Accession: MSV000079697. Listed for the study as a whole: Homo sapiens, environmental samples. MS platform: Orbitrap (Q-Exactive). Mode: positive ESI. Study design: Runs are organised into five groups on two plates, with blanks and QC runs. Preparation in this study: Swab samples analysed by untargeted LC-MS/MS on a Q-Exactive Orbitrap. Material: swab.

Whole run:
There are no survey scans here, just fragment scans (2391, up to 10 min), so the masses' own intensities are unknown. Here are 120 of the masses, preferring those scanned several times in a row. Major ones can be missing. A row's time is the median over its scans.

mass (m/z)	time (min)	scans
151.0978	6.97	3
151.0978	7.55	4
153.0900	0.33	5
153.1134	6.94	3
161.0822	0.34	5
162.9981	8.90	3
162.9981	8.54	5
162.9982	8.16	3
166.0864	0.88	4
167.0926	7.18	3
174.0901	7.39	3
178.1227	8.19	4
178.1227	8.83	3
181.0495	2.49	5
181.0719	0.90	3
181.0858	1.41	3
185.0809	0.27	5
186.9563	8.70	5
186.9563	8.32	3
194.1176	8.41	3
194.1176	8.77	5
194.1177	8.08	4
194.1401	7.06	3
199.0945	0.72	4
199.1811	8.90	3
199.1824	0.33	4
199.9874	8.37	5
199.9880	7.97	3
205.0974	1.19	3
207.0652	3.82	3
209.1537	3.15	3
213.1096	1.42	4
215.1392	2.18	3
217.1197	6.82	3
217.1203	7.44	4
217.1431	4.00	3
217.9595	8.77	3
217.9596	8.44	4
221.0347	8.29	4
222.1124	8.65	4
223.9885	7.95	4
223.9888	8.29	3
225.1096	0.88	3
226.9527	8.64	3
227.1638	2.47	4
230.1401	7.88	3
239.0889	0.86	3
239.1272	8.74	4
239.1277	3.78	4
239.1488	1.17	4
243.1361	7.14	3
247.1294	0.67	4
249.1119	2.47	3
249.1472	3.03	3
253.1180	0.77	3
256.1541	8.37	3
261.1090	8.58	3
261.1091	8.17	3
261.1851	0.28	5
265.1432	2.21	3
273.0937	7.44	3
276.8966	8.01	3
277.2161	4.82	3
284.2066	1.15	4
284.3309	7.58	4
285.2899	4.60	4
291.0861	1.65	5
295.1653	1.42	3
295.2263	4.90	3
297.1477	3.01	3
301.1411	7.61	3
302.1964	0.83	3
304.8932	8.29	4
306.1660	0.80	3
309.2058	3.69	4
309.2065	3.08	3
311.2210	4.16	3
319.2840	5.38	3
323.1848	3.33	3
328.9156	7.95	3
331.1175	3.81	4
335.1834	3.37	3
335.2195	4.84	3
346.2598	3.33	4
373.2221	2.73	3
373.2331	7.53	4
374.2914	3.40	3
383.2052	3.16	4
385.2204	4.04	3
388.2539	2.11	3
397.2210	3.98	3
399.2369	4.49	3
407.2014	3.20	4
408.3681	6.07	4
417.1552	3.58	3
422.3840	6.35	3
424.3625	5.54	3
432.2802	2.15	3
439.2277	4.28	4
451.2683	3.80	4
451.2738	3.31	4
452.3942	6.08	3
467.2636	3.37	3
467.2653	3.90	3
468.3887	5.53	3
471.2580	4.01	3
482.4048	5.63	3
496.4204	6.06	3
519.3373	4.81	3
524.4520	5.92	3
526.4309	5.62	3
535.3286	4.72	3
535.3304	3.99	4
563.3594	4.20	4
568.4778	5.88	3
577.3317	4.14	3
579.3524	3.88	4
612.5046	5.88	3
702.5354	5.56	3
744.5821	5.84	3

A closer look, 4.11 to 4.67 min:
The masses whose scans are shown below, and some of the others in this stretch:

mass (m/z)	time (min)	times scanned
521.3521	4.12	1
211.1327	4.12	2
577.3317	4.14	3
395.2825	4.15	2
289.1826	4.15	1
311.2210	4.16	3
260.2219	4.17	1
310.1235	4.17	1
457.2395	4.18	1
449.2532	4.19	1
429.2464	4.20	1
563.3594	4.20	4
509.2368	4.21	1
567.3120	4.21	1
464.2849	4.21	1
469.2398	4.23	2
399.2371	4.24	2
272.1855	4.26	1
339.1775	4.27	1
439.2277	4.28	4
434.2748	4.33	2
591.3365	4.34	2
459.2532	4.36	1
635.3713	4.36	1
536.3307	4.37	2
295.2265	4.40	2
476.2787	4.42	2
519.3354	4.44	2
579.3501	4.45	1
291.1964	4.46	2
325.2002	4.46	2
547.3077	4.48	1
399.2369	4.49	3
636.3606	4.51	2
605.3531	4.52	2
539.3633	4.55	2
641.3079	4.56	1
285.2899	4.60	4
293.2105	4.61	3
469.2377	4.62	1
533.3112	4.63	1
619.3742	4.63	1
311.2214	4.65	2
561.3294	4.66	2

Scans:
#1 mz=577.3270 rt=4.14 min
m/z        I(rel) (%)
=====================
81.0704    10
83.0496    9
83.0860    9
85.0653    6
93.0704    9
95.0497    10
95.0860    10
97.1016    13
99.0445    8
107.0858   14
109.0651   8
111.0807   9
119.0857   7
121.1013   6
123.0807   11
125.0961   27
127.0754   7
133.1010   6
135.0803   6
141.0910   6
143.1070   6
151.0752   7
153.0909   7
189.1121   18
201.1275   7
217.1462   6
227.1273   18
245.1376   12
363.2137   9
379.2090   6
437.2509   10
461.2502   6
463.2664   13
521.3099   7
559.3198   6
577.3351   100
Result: Tentative formulas, best first: C30H51NaO7P+ 0.17. By mass alone: 143.1070 C8H15O2+, 133.1010 C10H13+, 121.1013 C9H13+, 119.0857 C9H11+, 111.0807 C7H11O+, 109.0651 C7H9O+, 107.0858 C8H11+, 99.0445 C5H7O2+, 97.1016 C7H13+, 95.0860 C7H11+, 95.0497 C6H7O+, 93.0704 C7H9+, 85.0653 C5H9O+, 83.0860 C6H11+, 83.0496 C5H7O+, 81.0704 C6H9+.

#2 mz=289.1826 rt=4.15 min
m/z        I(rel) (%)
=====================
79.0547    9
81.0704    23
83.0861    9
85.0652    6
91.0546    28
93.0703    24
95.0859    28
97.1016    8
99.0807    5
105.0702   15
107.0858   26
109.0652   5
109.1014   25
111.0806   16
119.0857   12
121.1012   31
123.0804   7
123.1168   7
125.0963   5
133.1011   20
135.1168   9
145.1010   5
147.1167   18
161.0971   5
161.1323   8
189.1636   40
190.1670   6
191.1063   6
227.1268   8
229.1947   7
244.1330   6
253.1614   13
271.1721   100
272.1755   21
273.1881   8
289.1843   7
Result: Tentative formulas, best first: C15H29O3S+ 0.77. Under C15H29O3S+: fragment formulas: 271.1721 C15H27O2S+, 253.1614 C15H25OS+, 189.1636 C14H21+, 161.1323 C12H17+, 147.1167 C11H15+, 145.1010 C11H13+, 135.1168 C10H15+, 133.1011 C10H13+, 125.0963 C8H13O+, 123.1168 C9H15+, 121.1012 C9H13+, 119.0857 C9H11+, 111.0806 C7H11O+, 109.1014 C8H13+, 109.0652 C7H9O+, 107.0858 C8H11+, 105.0702 C8H9+, 99.0807 C6H11O+, 97.1016 C7H13+, 95.0859 C7H11+, 93.0703 C7H9+, 91.0546 C7H7+, 85.0652 C5H9O+, 83.0861 C6H11+, 81.0704 C6H9+, 79.0547 C6H7+. Losses from the precursor: H2O to 271.1721, 2 H2O to 253.1614.

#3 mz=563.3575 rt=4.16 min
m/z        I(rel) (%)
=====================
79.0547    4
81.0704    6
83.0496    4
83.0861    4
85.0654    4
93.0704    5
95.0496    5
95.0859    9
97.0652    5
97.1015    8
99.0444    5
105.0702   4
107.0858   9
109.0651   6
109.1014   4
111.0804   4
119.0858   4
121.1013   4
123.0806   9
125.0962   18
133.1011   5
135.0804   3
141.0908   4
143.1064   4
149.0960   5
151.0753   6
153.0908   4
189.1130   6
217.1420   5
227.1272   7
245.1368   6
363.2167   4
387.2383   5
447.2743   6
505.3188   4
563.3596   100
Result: Ion formula probably C30H52NaO8+. Another ion of the same compound would help confirm this. Estimated probability 0.69.
Fragment ions: m/z 79.0547 C6H7+; m/z 81.0704 C6H9+; m/z 83.0496 C5H7O+; m/z 83.0861 C6H11+; m/z 85.0654 C5H9O+; m/z 93.0704 C7H9+; m/z 95.0496 C6H7O+; m/z 95.0859 C7H11+; m/z 97.0652 C6H9O+; m/z 97.1015 C7H13+; m/z 99.0444 C5H7O2+; m/z 105.0702 C8H9+; m/z 107.0858 C8H11+; m/z 109.0651 C7H9O+; m/z 109.1014 C8H13+; m/z 111.0804 C7H11O+; m/z 119.0858 C9H11+; m/z 121.1013 C9H13+; m/z 125.0962 C8H13O+; m/z 133.1011 C10H13+; m/z 135.0804 C9H11O+; m/z 141.0908 C8H13O2+; m/z 143.1064 C8H15O2+; m/z 149.0960 C10H13O+; m/z 151.0753 C9H11O2+; m/z 153.0908 C9H13O2+; m/z 189.1130 C9H17O4+; m/z 227.1272 C12H19O4+; m/z 245.1368 C10H22NaO5+; m/z 363.2167 C21H31O5+; m/z 387.2383 C20H35O7+; m/z 447.2743 C24H40NaO6+; m/z 563.3596 C30H52NaO8+ precursor

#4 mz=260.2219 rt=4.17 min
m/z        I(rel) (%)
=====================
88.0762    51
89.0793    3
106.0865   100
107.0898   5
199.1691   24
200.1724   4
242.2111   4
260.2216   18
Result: Likely N,N-bis(2-hydroxyethyl)decanamide, CCCCCCCCCC(=O)N(CCO)CCO (C14H29NO3, [M+H]+). Estimated probability 0.77. Class: Fatty Acyls.
Structure candidates for C14H29NO3 [M+H]+, most likely first: 0.77 N,N-bis(2-hydroxyethyl)decanamide, CCCCCCCCCC(=O)N(CCO)CCO; 0.23 none of these
Fragment ions: m/z 88.0762 C4H10NO+; m/z 106.0865 C4H12NO2+ from *N(CCO)CCO; m/z 199.1691 C12H23O2+ (C2H7NO lost); m/z 260.2216 C14H30NO3+ precursor

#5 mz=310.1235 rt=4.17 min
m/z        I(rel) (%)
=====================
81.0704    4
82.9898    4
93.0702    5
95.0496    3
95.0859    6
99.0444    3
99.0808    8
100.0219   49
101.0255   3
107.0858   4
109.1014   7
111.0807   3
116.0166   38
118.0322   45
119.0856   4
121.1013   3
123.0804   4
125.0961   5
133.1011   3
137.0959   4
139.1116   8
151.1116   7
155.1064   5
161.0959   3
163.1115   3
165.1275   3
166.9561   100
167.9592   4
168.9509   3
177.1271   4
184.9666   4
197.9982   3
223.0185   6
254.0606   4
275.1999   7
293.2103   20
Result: By mass alone: 109.1014 C8H13+, 99.0808 C6H11O+, 95.0859 C7H11+.

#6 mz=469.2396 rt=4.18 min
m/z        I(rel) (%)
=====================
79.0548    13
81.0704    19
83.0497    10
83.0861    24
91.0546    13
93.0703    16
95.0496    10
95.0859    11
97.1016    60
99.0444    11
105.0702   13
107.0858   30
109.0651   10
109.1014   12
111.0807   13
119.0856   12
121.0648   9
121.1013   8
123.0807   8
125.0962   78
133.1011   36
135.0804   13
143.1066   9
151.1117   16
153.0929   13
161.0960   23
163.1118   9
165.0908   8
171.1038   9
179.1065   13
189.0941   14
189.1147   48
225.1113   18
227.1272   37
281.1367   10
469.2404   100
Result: Likely formula C22H38O9 ([M+Na]+, ion C22H38NaO9+). A better scan would help confirm this. Estimated probability 0.81.
Fragment ions: m/z 79.0548 C6H7+; m/z 81.0704 C6H9+; m/z 83.0497 C5H7O+; m/z 83.0861 C6H11+; m/z 91.0546 C7H7+; m/z 93.0703 C7H9+; m/z 95.0496 C6H7O+; m/z 95.0859 C7H11+; m/z 97.1016 C7H13+; m/z 99.0444 C5H7O2+; m/z 105.0702 C8H9+; m/z 107.0858 C8H11+; m/z 109.0651 C7H9O+; m/z 109.1014 C8H13+; m/z 111.0807 C7H11O+; m/z 119.0856 C9H11+; m/z 121.0648 C8H9O+; m/z 121.1013 C9H13+; m/z 125.0962 C8H13O+; m/z 133.1011 C10H13+; m/z 135.0804 C9H11O+; m/z 143.1066 C8H15O2+; m/z 151.1117 C10H15O+; m/z 161.0960 C11H13O+; m/z 163.1118 C11H15O+; m/z 165.0908 C10H13O2+; m/z 179.1065 C11H15O2+; m/z 225.1113 C12H17O4+; m/z 227.1272 C12H19O4+; m/z 281.1367 C13H22NaO5+; m/z 469.2404 C22H38NaO9+ precursor

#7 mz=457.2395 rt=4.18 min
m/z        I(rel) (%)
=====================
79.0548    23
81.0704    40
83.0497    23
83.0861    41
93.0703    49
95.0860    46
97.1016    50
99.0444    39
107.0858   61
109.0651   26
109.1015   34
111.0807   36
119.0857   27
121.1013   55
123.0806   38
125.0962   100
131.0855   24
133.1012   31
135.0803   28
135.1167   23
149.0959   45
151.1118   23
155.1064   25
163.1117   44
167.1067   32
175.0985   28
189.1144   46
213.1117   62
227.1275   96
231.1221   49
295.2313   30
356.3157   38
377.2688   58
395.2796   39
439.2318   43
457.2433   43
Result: Tentative formulas, best first: C18H37N2O11+ 0.60. If right, neutral C18H36N2O11, [M+H]+. Under C18H37N2O11+: peaks explained: 231.1221 C11H19O5+, 227.1275 C12H19O4+, 213.1117 C11H17O4+, 167.1067 C10H15O2+, 163.1117 C11H15O+, 155.1064 C9H15O2+, 151.1118 C10H15O+, 149.0959 C10H13O+, 135.1167 C10H15+, 135.0803 C9H11O+, 133.1012 C10H13+, 131.0855 C10H11+, 125.0962 C8H13O+, 121.1013 C9H13+, 119.0857 C9H11+, 111.0807 C7H11O+, 109.1015 C8H13+, 109.0651 C7H9O+, 107.0858 C8H11+, 99.0444 C5H7O2+, 97.1016 C7H13+, 95.0860 C7H11+, 93.0703 C7H9+, 83.0861 C6H11+, 83.0497 C5H7O+, 81.0704 C6H9+, 79.0548 C6H7+.

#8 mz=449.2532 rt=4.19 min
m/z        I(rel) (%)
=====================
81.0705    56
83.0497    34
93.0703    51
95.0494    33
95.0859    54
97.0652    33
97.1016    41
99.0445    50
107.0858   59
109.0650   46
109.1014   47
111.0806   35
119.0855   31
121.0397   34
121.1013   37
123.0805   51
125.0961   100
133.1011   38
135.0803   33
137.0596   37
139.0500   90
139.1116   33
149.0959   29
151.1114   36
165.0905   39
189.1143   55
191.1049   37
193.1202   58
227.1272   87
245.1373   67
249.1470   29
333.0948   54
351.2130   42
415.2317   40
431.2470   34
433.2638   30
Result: By mass alone: 139.0500 C6H7N2O2+, 133.1011 C10H13+, 121.1013 C9H13+, 119.0855 C9H11+, 111.0806 C7H11O+, 109.1014 C8H13+, 109.0650 C7H9O+, 107.0858 C8H11+, 99.0445 C5H7O2+, 97.1016 C7H13+, 97.0652 C6H9O+, 95.0859 C7H11+, 95.0494 C6H7O+, 93.0703 C7H9+, 83.0497 C5H7O+, 81.0705 C6H9+.

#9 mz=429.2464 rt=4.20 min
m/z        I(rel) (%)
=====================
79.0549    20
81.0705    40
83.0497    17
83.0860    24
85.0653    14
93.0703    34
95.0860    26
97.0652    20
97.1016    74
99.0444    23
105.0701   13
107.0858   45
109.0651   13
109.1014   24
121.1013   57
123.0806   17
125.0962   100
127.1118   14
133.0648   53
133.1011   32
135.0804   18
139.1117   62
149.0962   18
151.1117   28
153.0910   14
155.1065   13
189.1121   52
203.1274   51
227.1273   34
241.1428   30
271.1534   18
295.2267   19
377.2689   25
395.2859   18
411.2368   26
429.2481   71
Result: Ion formula C22H37O8+; adduct and structure open. Estimated probability 0.98.
Fragment ions: m/z 79.0549 C6H7+; m/z 81.0705 C6H9+; m/z 83.0497 C5H7O+; m/z 83.0860 C6H11+; m/z 85.0653 C5H9O+; m/z 93.0703 C7H9+; m/z 95.0860 C7H11+; m/z 97.0652 C6H9O+; m/z 97.1016 C7H13+; m/z 99.0444 C5H7O2+; m/z 105.0701 C8H9+; m/z 107.0858 C8H11+; m/z 109.0651 C7H9O+; m/z 109.1014 C8H13+; m/z 121.1013 C9H13+; m/z 125.0962 C8H13O+; m/z 127.1118 C8H15O+; m/z 133.0648 C9H9O+; m/z 133.1011 C10H13+; m/z 135.0804 C9H11O+; m/z 139.1117 C9H15O+; m/z 149.0962 C10H13O+; m/z 151.1117 C10H15O+; m/z 153.0910 C9H13O2+; m/z 155.1065 C9H15O2+; m/z 189.1121 C9H17O4+; m/z 203.1274 C10H19O4+; m/z 227.1273 C12H19O4+; m/z 241.1428 C13H21O4+; m/z 271.1534 C14H23O5+; m/z 295.2267 C18H31O3+; m/z 411.2368 C22H35O7+ (H2O lost); m/z 429.2481 C22H37O8+ precursor

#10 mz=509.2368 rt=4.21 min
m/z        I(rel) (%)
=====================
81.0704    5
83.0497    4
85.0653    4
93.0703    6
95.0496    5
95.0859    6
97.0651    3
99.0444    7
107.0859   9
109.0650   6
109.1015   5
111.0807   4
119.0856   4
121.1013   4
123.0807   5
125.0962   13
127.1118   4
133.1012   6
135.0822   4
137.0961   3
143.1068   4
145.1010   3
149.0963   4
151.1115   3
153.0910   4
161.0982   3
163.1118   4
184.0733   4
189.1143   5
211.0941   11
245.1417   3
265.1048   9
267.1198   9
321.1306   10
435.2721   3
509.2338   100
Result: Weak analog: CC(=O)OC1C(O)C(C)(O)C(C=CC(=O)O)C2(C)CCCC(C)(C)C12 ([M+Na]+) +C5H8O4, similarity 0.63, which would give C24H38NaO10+. By mass alone: 149.0963 C10H13O+, 145.1010 C11H13+, 133.1012 C10H13+, 121.1013 C9H13+, 119.0856 C9H11+, 111.0807 C7H11O+, 109.1015 C8H13+, 109.0650 C7H9O+, 107.0859 C8H11+, 99.0444 C5H7O2+, 97.0651 C6H9O+, 95.0859 C7H11+, 95.0496 C6H7O+, 93.0703 C7H9+, 85.0653 C5H9O+, 83.0497 C5H7O+, 81.0704 C6H9+.

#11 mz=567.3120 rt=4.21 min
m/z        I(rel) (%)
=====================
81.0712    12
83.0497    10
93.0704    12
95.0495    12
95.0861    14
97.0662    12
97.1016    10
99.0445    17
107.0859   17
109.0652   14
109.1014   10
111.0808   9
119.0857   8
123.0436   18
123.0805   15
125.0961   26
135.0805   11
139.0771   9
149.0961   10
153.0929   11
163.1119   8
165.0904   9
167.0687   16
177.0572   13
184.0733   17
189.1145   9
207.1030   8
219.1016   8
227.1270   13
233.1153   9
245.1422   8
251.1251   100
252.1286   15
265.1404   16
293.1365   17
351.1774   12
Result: By mass alone: 119.0857 C9H11+, 111.0808 C7H11O+, 109.1014 C8H13+, 109.0652 C7H9O+, 107.0859 C8H11+, 99.0445 C5H7O2+, 97.1016 C7H13+, 95.0861 C7H11+, 95.0495 C6H7O+, 93.0704 C7H9+, 83.0497 C5H7O+.

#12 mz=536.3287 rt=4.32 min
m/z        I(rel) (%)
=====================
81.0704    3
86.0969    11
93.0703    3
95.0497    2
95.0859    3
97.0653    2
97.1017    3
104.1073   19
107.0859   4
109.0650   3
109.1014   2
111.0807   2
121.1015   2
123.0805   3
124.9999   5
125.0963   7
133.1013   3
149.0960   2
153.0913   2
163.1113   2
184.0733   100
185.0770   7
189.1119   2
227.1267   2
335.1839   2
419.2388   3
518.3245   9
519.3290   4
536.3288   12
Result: By mass alone: 125.0963 C8H13O+, 104.1073 C5H14NO+, 86.0969 C5H12N+. Commonly read as 104.1073 (choline), though other structures fit.

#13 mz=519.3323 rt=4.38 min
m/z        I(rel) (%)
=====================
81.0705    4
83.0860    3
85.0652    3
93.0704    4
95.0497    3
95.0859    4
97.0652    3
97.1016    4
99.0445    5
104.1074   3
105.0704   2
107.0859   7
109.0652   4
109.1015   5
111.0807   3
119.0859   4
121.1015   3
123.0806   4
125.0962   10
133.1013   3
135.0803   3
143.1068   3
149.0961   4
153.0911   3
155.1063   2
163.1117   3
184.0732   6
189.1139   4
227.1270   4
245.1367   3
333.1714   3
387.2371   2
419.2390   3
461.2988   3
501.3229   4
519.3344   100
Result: Ion C30H47O7+; neutral C30H46O7, RDBE 8; structure open.
Fragment ions: m/z 81.0705 C6H9+; m/z 83.0860 C6H11+; m/z 85.0652 C5H9O+; m/z 93.0704 C7H9+; m/z 95.0497 C6H7O+; m/z 95.0859 C7H11+; m/z 97.0652 C6H9O+; m/z 97.1016 C7H13+; m/z 99.0445 C5H7O2+; m/z 105.0704 C8H9+; m/z 107.0859 C8H11+; m/z 109.0652 C7H9O+; m/z 109.1015 C8H13+; m/z 111.0807 C7H11O+; m/z 119.0859 C9H11+; m/z 121.1015 C9H13+; m/z 125.0962 C8H13O+; m/z 133.1013 C10H13+; m/z 135.0803 C9H11O+; m/z 143.1068 C8H15O2+; m/z 149.0961 C10H13O+; m/z 153.0911 C9H13O2+; m/z 155.1063 C9H15O2+; m/z 163.1117 C11H15O+; m/z 227.1270 C12H19O4+; m/z 333.1714 C19H25O5+; m/z 387.2371 C20H35O7+; m/z 501.3229 C30H45O6+ (H2O lost); m/z 519.3344 C30H47O7+ precursor

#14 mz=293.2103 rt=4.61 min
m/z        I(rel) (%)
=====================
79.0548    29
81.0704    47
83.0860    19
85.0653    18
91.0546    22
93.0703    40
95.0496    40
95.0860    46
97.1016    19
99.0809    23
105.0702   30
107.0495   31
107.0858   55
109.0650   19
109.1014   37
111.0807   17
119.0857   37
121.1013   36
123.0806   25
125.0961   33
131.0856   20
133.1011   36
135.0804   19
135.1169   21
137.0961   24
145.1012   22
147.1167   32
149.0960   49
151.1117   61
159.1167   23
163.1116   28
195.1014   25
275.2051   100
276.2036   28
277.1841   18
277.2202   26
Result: By mass alone: 159.1167 C12H15+, 147.1167 C11H15+, 145.1012 C11H13+, 135.1169 C10H15+, 133.1011 C10H13+, 131.0856 C10H11+, 121.1013 C9H13+, 119.0857 C9H11+, 111.0807 C7H11O+, 109.1014 C8H13+, 109.0650 C7H9O+, 107.0858 C8H11+, 107.0495 C7H7O+, 105.0702 C8H9+, 99.0809 C6H11O+, 97.1016 C7H13+, 95.0860 C7H11+, 95.0496 C6H7O+, 93.0703 C7H9+, 91.0546 C7H7+, 85.0653 C5H9O+, 83.0860 C6H11+, 81.0704 C6H9+, 79.0548 C6H7+. Commonly read as 91.0546 (benzyl or tropylium), though other structures fit.

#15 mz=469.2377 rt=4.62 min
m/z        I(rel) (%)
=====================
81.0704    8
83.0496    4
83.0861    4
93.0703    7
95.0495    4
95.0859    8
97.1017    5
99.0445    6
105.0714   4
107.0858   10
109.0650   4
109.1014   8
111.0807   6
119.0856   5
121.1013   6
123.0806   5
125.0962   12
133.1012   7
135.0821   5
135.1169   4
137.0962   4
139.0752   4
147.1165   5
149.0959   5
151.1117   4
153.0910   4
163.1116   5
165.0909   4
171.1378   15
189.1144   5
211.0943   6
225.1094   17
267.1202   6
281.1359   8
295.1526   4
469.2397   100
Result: Likely formula C22H38O9 ([M+Na]+, ion C22H38NaO9+). A better scan would help confirm this. Estimated probability 0.77.
Fragment ions: m/z 81.0704 C6H9+; m/z 83.0496 C5H7O+; m/z 83.0861 C6H11+; m/z 93.0703 C7H9+; m/z 95.0495 C6H7O+; m/z 95.0859 C7H11+; m/z 97.1017 C7H13+; m/z 99.0445 C5H7O2+; m/z 107.0858 C8H11+; m/z 109.0650 C7H9O+; m/z 109.1014 C8H13+; m/z 111.0807 C7H11O+; m/z 119.0856 C9H11+; m/z 121.1013 C9H13+; m/z 125.0962 C8H13O+; m/z 133.1012 C10H13+; m/z 135.1169 C10H15+; m/z 137.0962 C9H13O+; m/z 139.0752 C8H11O2+; m/z 147.1165 C11H15+; m/z 149.0959 C10H13O+; m/z 151.1117 C10H15O+; m/z 153.0910 C9H13O2+; m/z 163.1116 C11H15O+; m/z 165.0909 C10H13O2+; m/z 171.1378 C10H19O2+; m/z 211.0943 C9H16NaO4+; m/z 225.1094 C10H18NaO4+; m/z 267.1202 C12H20NaO5+; m/z 281.1359 C13H22NaO5+; m/z 469.2397 C22H38NaO9+ precursor

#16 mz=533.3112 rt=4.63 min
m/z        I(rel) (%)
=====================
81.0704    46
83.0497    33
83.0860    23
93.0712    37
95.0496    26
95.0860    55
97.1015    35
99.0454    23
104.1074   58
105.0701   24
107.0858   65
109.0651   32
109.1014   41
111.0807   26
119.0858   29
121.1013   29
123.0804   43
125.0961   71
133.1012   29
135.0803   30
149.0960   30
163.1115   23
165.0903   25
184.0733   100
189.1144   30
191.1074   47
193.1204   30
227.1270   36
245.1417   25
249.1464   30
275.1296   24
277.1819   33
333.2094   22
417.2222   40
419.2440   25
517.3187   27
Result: By mass alone: 133.1012 C10H13+, 121.1013 C9H13+, 119.0858 C9H11+, 111.0807 C7H11O+, 109.1014 C8H13+, 109.0651 C7H9O+, 107.0858 C8H11+, 105.0701 C8H9+, 104.1074 C5H14NO+, 97.1015 C7H13+, 95.0860 C7H11+, 95.0496 C6H7O+, 83.0860 C6H11+, 83.0497 C5H7O+, 81.0704 C6H9+. Commonly read as 104.1074 (choline), though other structures fit.

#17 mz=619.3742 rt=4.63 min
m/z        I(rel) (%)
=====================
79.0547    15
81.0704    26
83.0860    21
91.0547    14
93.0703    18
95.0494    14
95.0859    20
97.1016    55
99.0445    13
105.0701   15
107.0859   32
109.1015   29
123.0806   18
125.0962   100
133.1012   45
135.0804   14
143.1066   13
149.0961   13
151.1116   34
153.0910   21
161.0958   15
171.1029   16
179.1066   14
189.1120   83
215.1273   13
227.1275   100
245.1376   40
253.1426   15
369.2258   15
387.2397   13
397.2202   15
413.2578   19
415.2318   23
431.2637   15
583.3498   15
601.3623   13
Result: Tentative formulas, best first: C37H51N2O6+ 0.70. If right, neutral C37H50N2O6, [M+H]+. Under C37H51N2O6+: fragment formulas: 601.3623 C37H49N2O5+, 413.2578 C28H33N2O+, 369.2258 C20H33O6+, 253.1426 C14H21O4+, 245.1376 C12H21O5+, 227.1275 C12H19O4+, 215.1273 C11H19O4+, 189.1120 C9H17O4+, 179.1066 C11H15O2+, 161.0958 C11H13O+, 153.0910 C9H13O2+, 151.1116 C10H15O+, 149.0961 C10H13O+, 143.1066 C8H15O2+, 135.0804 C9H11O+, 133.1012 C10H13+, 125.0962 C8H13O+, 109.1015 C8H13+, 107.0859 C8H11+, 105.0701 C8H9+, 99.0445 C5H7O2+, 97.1016 C7H13+, 95.0859 C7H11+, 95.0494 C6H7O+, 93.0703 C7H9+, 91.0547 C7H7+, 83.0860 C6H11+, 81.0704 C6H9+, 79.0547 C6H7+. Losses from the precursor: H2O to 601.3623.

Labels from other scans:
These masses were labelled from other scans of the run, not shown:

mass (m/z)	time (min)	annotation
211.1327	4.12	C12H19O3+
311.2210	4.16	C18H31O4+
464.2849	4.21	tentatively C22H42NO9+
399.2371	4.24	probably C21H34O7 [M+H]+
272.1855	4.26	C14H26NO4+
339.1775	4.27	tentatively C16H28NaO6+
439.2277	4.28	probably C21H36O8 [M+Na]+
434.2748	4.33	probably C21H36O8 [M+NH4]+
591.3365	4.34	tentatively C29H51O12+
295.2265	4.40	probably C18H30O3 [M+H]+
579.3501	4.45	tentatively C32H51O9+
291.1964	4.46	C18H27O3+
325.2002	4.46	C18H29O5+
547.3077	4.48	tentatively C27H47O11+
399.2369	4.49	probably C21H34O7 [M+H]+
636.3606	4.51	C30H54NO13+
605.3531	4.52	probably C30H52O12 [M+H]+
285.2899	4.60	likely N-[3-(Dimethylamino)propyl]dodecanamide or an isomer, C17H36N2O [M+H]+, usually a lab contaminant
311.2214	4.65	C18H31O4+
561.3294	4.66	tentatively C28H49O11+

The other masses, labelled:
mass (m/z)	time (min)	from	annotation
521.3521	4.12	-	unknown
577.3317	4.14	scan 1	unknown
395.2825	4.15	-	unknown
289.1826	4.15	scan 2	unknown
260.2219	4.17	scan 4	likely N,N-bis(2-hydroxyethyl)decanamide, C14H29NO3 [M+H]+, usually a lab contaminant
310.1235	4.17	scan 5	unknown
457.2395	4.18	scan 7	unknown
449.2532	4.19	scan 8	unknown
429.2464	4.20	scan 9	C22H37O8+
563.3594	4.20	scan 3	tentatively C30H52NaO8+
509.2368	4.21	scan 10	unknown
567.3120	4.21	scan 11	unknown
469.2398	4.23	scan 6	probably C22H38O9 [M+Na]+
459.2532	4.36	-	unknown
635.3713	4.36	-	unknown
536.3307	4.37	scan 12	unknown
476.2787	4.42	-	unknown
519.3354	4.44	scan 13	C30H47O7+
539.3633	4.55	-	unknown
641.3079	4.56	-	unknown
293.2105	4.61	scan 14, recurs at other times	unknown (perhaps background, or a peak's tail)
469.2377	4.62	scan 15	probably C22H38O9 [M+Na]+
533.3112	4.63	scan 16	unknown
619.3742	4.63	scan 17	unknown